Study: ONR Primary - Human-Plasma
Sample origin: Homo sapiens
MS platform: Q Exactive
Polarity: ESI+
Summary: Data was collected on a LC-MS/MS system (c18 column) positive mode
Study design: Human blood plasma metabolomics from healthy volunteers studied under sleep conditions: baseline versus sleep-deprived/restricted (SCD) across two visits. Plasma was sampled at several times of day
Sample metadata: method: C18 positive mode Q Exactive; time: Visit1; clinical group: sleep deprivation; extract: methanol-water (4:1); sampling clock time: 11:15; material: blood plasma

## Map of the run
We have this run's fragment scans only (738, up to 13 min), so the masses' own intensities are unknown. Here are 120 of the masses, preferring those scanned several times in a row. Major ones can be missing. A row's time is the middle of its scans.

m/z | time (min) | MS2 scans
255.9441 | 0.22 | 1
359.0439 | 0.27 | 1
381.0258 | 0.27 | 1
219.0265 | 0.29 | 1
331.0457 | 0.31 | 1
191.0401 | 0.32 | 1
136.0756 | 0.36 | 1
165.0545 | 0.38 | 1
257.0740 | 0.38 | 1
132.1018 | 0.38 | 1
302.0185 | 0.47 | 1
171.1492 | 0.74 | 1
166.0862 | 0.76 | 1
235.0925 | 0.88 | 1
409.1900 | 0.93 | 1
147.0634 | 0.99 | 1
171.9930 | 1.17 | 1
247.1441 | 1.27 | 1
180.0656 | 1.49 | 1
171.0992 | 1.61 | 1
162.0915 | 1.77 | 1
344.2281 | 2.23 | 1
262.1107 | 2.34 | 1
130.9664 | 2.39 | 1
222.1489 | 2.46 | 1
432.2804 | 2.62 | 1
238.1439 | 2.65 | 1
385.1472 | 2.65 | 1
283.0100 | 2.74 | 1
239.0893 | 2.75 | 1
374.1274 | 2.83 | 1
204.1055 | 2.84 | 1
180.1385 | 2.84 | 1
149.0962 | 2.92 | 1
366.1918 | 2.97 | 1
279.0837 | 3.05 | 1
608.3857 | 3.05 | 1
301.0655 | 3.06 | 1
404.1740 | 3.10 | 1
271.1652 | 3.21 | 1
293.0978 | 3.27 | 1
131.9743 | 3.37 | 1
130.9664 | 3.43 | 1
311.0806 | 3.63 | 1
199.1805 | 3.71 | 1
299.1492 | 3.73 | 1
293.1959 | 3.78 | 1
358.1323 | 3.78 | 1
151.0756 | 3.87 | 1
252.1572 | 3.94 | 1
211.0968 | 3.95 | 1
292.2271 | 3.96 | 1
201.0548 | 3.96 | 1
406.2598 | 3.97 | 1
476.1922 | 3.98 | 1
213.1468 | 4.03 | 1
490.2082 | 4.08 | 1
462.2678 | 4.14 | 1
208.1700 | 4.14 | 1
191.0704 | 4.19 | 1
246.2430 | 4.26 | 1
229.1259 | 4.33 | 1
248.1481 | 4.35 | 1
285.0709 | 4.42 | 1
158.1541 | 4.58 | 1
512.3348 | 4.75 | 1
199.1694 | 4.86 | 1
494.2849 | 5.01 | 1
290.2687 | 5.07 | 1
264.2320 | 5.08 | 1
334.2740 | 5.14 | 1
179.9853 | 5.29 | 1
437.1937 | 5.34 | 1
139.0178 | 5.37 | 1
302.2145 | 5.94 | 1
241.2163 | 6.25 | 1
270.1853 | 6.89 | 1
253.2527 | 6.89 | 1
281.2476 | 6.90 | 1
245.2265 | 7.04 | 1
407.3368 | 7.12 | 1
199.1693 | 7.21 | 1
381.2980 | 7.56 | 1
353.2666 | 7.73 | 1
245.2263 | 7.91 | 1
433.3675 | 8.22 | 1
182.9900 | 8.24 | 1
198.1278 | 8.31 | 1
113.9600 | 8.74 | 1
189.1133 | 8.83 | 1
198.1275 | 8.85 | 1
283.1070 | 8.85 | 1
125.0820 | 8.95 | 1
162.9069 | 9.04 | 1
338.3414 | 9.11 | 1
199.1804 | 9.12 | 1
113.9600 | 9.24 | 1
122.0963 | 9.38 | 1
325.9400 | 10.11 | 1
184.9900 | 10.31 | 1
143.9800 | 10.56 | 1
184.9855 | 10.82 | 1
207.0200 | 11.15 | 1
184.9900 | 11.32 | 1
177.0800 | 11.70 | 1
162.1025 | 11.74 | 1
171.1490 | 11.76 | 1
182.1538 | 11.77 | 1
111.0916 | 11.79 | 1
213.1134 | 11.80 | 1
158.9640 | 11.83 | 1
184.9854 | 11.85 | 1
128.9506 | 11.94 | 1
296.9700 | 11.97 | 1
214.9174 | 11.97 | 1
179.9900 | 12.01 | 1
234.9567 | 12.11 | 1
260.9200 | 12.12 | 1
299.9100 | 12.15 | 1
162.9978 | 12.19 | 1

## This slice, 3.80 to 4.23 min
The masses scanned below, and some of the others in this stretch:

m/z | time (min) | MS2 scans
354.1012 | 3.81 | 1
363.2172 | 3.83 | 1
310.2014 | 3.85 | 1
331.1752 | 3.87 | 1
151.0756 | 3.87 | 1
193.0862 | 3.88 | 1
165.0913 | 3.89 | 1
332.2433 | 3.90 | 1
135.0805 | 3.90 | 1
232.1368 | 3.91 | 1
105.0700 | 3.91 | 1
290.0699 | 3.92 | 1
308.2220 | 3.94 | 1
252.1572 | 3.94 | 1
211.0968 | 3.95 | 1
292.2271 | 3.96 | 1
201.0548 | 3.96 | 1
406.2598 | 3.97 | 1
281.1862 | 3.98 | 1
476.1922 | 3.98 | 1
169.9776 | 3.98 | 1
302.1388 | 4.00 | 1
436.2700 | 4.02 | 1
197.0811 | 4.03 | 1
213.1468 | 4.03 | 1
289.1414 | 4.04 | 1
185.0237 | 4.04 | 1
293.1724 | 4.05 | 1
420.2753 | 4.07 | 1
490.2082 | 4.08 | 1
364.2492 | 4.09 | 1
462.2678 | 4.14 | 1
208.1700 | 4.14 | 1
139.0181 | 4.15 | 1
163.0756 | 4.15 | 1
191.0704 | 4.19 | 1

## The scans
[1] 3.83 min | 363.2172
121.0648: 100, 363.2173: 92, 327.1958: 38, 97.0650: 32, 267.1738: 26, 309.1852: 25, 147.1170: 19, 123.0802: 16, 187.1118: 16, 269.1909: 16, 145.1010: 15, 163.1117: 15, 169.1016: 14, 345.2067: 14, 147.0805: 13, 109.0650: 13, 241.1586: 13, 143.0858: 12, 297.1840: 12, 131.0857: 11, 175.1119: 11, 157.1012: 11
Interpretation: Hydrocortisone, C21H30O5, [M+H]+, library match (level 2). SMILES CC12CCC(=O)C=C1CCC1C2C(O)CC2(C)C1CCC2(O)C(=O)CO. (Lipids and lipid-like molecules / Steroids and steroid derivatives).
Peak formulas, by exact mass: m/z 97.0650 C6H9O+; m/z 109.0650 C7H9O+; m/z 121.0648 C8H9O+; m/z 123.0802 C8H11O+; m/z 131.0857 C10H11+; m/z 143.0858 C11H11+; m/z 145.1010 C11H13+; m/z 147.0805 C10H11O+; m/z 147.1170 C11H15+; m/z 157.1012 C12H13+; m/z 163.1117 C11H15O+; m/z 169.1016 C13H13+; m/z 175.1119 C12H15O+; m/z 187.1118 C13H15O+; m/z 241.1586 C17H21O+; m/z 267.1738 C19H23O+; m/z 269.1909 C19H25O+; m/z 297.1840 C20H25O2+; m/z 309.1852 C21H25O2+; m/z 327.1958 C21H27O3+; m/z 345.2067 C21H29O4+; m/z 363.2173 C21H31O5+ (precursor)

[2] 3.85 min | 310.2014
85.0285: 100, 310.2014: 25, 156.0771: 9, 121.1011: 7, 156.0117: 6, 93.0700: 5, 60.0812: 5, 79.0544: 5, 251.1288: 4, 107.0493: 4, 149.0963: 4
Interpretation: Lipid: CAR 10:3 (C17H27NO4, [M+H]+).
Peak formulas, by exact mass: m/z 60.0812 C3H10N+; m/z 79.0544 C6H7+; m/z 85.0285 C4H5O2+; m/z 93.0700 C7H9+; m/z 121.1011 C9H13+; m/z 251.1288 C14H19O4+; m/z 310.2014 C17H28NO4+ (precursor)

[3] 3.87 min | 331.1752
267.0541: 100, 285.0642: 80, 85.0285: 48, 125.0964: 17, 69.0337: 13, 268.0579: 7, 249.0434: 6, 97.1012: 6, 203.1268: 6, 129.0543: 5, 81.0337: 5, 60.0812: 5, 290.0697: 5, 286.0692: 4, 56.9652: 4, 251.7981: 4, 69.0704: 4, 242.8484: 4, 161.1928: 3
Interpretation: Tentative composition C16H27O7+. A better scan would help confirm this. Much of the strong signal is not assigned to this ion.

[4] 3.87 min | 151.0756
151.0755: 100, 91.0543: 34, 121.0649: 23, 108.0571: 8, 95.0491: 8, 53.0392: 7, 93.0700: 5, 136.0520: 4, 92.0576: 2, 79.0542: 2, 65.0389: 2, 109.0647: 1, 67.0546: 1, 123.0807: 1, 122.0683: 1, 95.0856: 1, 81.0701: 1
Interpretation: Ion formula C9H11O2+; adduct and structure open. Likely class: Benzene and substituted derivatives. Possibly formed in the source.
Peak formulas, by exact mass: m/z 53.0392 C4H5+; m/z 65.0389 C5H5+; m/z 67.0546 C5H7+; m/z 79.0542 C6H7+; m/z 91.0543 C7H7+; m/z 93.0700 C7H9+; m/z 95.0491 C6H7O+; m/z 108.0571 C7H8O+•; m/z 109.0647 C7H9O+; m/z 121.0649 C8H9O+; m/z 123.0807 C8H11O+; m/z 136.0520 C8H8O2+•; m/z 151.0755 C9H11O2+ (precursor)

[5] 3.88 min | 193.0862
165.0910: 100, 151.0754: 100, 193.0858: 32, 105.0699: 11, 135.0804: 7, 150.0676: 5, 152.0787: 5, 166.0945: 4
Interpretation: Ion formula C11H13O3+; adduct and structure open. Likely class: Phenylpropanoic acids.
Peak formulas, by exact mass: m/z 105.0699 C8H9+; m/z 135.0804 C9H11O+; m/z 151.0754 C9H11O2+; m/z 165.0910 C10H13O2+; m/z 193.0858 C11H13O3+ (precursor)

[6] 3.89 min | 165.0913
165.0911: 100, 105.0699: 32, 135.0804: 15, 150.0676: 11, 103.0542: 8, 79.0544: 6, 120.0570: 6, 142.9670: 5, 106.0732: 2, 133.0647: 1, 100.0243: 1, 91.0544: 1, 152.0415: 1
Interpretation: Ion formula C10H13O2+; adduct and structure open. Possibly formed in the source.
Peak formulas, by exact mass: m/z 79.0544 C6H7+; m/z 103.0542 C8H7+; m/z 105.0699 C8H9+; m/z 120.0570 C8H8O+•; m/z 133.0647 C9H9O+; m/z 135.0804 C9H11O+; m/z 150.0676 C9H10O2+•; m/z 165.0911 C10H13O2+ (precursor)

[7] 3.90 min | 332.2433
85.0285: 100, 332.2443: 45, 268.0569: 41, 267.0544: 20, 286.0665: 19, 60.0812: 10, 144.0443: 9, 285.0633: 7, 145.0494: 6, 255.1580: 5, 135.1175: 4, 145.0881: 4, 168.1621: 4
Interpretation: CAR 10:0;O, C17H33NO5, [M+H]+; acylcarnitine by its class-specific fragments.
Peak formulas, by exact mass: m/z 60.0812 C3H10N+; m/z 85.0285 C4H5O2+; m/z 135.1175 C10H15+; m/z 145.0494 C6H9O4+; m/z 255.1580 C14H23O4+; m/z 332.2443 C17H34NO5+ (precursor)

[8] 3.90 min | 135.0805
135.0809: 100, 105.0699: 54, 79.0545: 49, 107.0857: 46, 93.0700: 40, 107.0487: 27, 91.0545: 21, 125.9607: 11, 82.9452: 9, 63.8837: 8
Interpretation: Ion formula C9H11O+; adduct and structure open.
Peak formulas, by exact mass: m/z 79.0545 C6H7+; m/z 91.0545 C7H7+; m/z 93.0700 C7H9+; m/z 105.0699 C8H9+; m/z 107.0487 C7H7O+; m/z 107.0857 C8H11+; m/z 135.0809 C9H11O+ (precursor)

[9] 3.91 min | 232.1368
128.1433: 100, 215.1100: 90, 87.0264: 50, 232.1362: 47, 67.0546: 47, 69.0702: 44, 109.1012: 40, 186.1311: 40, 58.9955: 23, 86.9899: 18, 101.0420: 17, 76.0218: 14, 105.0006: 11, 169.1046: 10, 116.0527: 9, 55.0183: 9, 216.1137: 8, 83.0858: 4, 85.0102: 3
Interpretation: [M+H]+ of C11H21NO2S, probably 2-heptyl-1,3-thiazolidine-4-carboxylic acid, CCCCCCCC1NC(C(=O)O)CS1. Likely class: Carboxylic acids and derivatives.
Peak formulas, by exact mass: m/z 55.0183 C3H3O+; m/z 58.9955 C2H3S+; m/z 67.0546 C5H7+; m/z 69.0702 C5H9+; m/z 76.0218 C2H6NS+; m/z 86.9899 C3H3OS+; m/z 87.0264 C4H7S+; m/z 101.0420 C5H9S+; m/z 105.0006 C3H5O2S+; m/z 109.1012 C8H13+; m/z 116.0527 C5H10NS+; m/z 128.1433 C8H18N+; m/z 169.1046 C10H17S+; m/z 186.1311 C10H20NS+; m/z 215.1100 C11H19O2S+; m/z 232.1362 C11H22NO2S+ (precursor)
Candidates for C11H21NO2S [M+H]+, with the chance of each: 2-heptyl-1,3-thiazolidine-4-carboxylic acid, CCCCCCCC1NC(C(=O)O)CS1 (0.71); 2-heptan-3-yl-1,3-thiazolidine-4-carboxylic acid, CCCCC(CC)C1NC(C(=O)O)CS1 (0.03); not listed (0.26)

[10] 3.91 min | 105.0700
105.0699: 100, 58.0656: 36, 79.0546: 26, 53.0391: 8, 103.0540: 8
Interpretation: Ion formula C8H9+; adduct and structure open.

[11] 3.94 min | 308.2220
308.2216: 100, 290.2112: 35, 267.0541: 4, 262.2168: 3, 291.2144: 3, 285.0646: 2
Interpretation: Likely formula C18H29NO3 ([M+H]+, ion C18H30NO3+).
Peak formulas, by exact mass: m/z 262.2168 C17H28NO+; m/z 290.2112 C18H28NO2+; m/z 308.2216 C18H30NO3+ (precursor)
Candidates for C18H29NO3 [M+H]+, with the chance of each: 1-hydroxy-12-(5-hydroxy-6-methylpyridin-2-yl)dodecan-6-one, Cc1nc(CCCCCCC(=O)CCCCCO)ccc1O (0.06); 12-(4-hydroxyanilino)dodecanoic acid, O=C(O)CCCCCCCCCCCNc1ccc(O)cc1 (0.04); O=C(O)CC1(CN2CC3(CCCCC3)CC2=O)CCCCC1 (0.03); not listed (0.87)

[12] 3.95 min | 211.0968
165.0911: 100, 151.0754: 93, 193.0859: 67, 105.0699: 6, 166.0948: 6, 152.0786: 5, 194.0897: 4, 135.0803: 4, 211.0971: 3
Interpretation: Tentatively 3-(3,5-dimethoxyphenyl)propanoic acid, COc1cc(CCC(=O)O)cc(OC)c1 or a related isomer (C11H14O4, [M+H]+). Likely class: Phenylpropanoic acids.
Peak formulas, by exact mass: m/z 105.0699 C8H9+; m/z 151.0754 C9H11O2+; m/z 165.0911 C10H13O2+; m/z 193.0859 C11H13O3+; m/z 211.0971 C11H15O4+ (precursor)
Candidates for C11H14O4 [M+H]+, with the chance of each: 3-(3,5-dimethoxyphenyl)propanoic acid, COc1cc(CCC(=O)O)cc(OC)c1 (0.38); not listed (0.62)

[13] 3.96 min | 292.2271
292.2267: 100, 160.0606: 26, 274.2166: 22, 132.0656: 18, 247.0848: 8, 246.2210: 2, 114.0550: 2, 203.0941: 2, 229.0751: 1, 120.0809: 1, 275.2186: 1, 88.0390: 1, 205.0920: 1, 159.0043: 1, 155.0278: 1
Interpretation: Tentative composition C18H30NO2+.

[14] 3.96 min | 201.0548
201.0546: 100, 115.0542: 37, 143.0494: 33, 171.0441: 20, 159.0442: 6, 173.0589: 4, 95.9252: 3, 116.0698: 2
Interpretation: Ion formula C12H9O3+; adduct and structure open. Likely class: Benzodioxoles.
Peak formulas, by exact mass: m/z 115.0542 C9H7+; m/z 143.0494 C10H7O+; m/z 159.0442 C10H7O2+; m/z 171.0441 C11H7O2+; m/z 173.0589 C11H9O2+; m/z 201.0546 C12H9O3+ (precursor)

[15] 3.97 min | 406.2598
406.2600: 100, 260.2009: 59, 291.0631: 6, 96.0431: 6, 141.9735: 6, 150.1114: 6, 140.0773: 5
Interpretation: Tentative composition C23H36NO5+. A better scan would help confirm this.
Peak formulas, by exact mass: m/z 260.2009 C17H26NO+; m/z 406.2600 C23H36NO5+ (precursor)

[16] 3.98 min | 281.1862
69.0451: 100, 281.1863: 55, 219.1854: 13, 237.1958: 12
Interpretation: Likely formula C15H24N2O3 ([M+H]+, ion C15H25N2O3+).
Peak formulas, by exact mass: m/z 69.0451 C3H5N2+; m/z 219.1854 C14H23N2+; m/z 237.1958 C14H25N2O+; m/z 281.1863 C15H25N2O3+ (precursor)

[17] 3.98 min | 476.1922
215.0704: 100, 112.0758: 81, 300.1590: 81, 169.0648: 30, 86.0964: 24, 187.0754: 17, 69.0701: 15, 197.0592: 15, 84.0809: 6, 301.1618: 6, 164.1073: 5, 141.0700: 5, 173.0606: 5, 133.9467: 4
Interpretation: Likely formula C24H29NO9 ([M+H]+, ion C24H30NO9+).
Peak formulas, by exact mass: m/z 69.0701 C5H9+; m/z 84.0809 C5H10N+; m/z 86.0964 C5H12N+; m/z 112.0758 C6H10NO+; m/z 141.0700 C11H9+; m/z 164.1073 C10H14NO+; m/z 169.0648 C12H9O+; m/z 173.0606 C11H9O2+; m/z 187.0754 C12H11O2+; m/z 197.0592 C13H9O2+; m/z 215.0704 C13H11O3+; m/z 300.1590 C18H22NO3+

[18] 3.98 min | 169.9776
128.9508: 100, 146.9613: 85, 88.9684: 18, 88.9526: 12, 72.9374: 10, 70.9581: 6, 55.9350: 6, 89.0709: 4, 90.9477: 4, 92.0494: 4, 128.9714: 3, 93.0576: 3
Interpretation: Reads as inorganic or metal-containing ion.

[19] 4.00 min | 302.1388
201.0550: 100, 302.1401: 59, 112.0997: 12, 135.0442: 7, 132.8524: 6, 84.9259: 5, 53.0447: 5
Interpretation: Ion formula C17H20NO4+; adduct and structure open.
Peak formulas, by exact mass: m/z 135.0442 C8H7O2+; m/z 201.0550 C12H9O3+; m/z 302.1401 C17H20NO4+ (precursor)

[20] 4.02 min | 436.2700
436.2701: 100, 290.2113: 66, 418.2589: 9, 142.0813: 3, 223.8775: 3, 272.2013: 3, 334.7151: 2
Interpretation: Likely formula C24H37NO6 ([M+H]+, ion C24H38NO6+).
Peak formulas, by exact mass: m/z 272.2013 C18H26NO+; m/z 290.2113 C18H28NO2+; m/z 418.2589 C24H36NO5+; m/z 436.2701 C24H38NO6+ (precursor)

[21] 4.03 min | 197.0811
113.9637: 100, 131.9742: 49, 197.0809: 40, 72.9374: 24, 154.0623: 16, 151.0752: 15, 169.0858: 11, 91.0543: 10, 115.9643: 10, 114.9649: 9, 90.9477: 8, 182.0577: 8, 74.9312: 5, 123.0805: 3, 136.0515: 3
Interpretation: Likely formula C10H12O4 ([M+H]+, ion C10H13O4+). Much of the strong signal is not assigned to this ion.

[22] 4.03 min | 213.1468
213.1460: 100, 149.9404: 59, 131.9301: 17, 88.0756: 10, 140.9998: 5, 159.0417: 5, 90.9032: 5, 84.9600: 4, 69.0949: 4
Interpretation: Reads as inorganic or metal-containing ion.

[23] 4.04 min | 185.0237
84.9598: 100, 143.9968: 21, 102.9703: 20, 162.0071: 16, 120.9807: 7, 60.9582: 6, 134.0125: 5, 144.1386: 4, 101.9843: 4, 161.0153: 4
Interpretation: Probably not a sample metabolite as such: calcium adduct ion, CaC5H9N2O3+.

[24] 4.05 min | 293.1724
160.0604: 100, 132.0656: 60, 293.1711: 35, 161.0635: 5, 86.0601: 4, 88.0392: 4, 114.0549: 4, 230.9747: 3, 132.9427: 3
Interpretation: Low-mass fragments fit 160.0604 C6H10NO4+, 132.0656 C5H10NO3+.

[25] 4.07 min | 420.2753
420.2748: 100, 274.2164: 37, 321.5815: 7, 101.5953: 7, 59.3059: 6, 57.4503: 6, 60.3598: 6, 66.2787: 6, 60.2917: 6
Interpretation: Ion formula C24H38NO5+; adduct and structure open. A better scan would help confirm this.

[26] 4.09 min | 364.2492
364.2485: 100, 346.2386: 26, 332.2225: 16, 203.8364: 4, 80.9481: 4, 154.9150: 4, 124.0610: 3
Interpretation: Tentative composition C21H34NO4+.
Peak formulas, by exact mass: m/z 124.0610 C3H10NO4+; m/z 332.2225 C20H30NO3+; m/z 346.2386 C21H32NO3+; m/z 364.2485 C21H34NO4+ (precursor)

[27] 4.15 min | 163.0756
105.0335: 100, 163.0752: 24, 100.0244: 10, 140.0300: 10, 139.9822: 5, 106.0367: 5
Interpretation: Ion formula C10H11O2+; adduct and structure open. Possibly formed in the source.
Peak formulas, by exact mass: m/z 105.0335 C7H5O+; m/z 163.0752 C10H11O2+ (precursor)

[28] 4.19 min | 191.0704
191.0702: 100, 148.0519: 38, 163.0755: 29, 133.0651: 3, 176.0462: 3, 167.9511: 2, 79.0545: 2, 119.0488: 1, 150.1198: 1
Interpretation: Ion formula C11H11O3+; adduct and structure open. Likely class: Cinnamic acids and derivatives.
Peak formulas, by exact mass: m/z 79.0545 C6H7+; m/z 133.0651 C9H9O+; m/z 148.0519 C9H8O2+•; m/z 163.0755 C10H11O2+; m/z 191.0702 C11H11O3+ (precursor)

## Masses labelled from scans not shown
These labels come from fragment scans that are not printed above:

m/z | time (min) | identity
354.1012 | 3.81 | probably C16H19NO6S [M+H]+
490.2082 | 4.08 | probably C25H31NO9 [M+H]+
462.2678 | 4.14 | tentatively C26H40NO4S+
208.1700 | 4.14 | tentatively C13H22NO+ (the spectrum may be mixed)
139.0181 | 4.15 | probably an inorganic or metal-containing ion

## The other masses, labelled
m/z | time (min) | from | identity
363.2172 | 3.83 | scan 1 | putatively Hydrocortisone, C21H30O5 [M+H]+
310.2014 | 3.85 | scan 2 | CAR 10:3, C17H27NO4 [M+H]+
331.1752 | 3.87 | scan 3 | tentatively C16H27O7+ (the spectrum may be mixed)
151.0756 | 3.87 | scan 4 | C9H11O2+
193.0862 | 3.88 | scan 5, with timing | probably [M+H-H2O]+ of the molecule that gives 211.0968 (tentatively 3-(3,5-dimethoxyphenyl)propanoic acid or an isomer)
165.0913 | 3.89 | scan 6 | C10H13O2+
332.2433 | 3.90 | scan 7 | CAR 10:0;O, C17H33NO5 [M+H]+
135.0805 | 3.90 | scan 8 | C9H11O+
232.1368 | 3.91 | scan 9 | likely 2-heptyl-1,3-thiazolidine-4-carboxylic acid, C11H21NO2S [M+H]+
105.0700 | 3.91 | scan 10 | probably C8H9+
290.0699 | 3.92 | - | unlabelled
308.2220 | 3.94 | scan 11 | probably C18H29NO3 [M+H]+
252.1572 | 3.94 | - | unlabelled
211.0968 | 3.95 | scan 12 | tentatively 3-(3,5-dimethoxyphenyl)propanoic acid or an isomer, C11H14O4 [M+H]+
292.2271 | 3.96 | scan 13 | tentatively C18H30NO2+
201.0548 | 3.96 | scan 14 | C12H9O3+
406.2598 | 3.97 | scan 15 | tentatively C23H36NO5+
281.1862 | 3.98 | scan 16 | probably C15H24N2O3 [M+H]+
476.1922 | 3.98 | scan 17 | probably C24H29NO9 [M+H]+
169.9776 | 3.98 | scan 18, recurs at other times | probably an inorganic or metal-containing ion (perhaps background, or a peak's tail)
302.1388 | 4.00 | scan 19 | C17H20NO4+
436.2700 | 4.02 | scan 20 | probably C24H37NO6 [M+H]+
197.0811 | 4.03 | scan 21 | probably C10H12O4 [M+H]+ (the spectrum may be mixed)
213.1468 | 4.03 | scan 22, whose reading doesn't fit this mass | unlabelled
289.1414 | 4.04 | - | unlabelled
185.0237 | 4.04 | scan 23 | probably a calcium adduct ion
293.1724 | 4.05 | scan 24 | unlabelled
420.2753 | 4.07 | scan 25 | probably C24H38NO5+
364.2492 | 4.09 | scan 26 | tentatively C21H34NO4+
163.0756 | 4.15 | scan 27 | C10H11O2+
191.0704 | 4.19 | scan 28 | C11H11O3+

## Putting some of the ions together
- At 3.95 min, 2 masses probably come from one molecule, tentatively 3-(3,5-dimethoxyphenyl)propanoic acid or an isomer (C11H14O4): 211.0968 [M+H]+ and 193.0862 [M+H-H2O]+.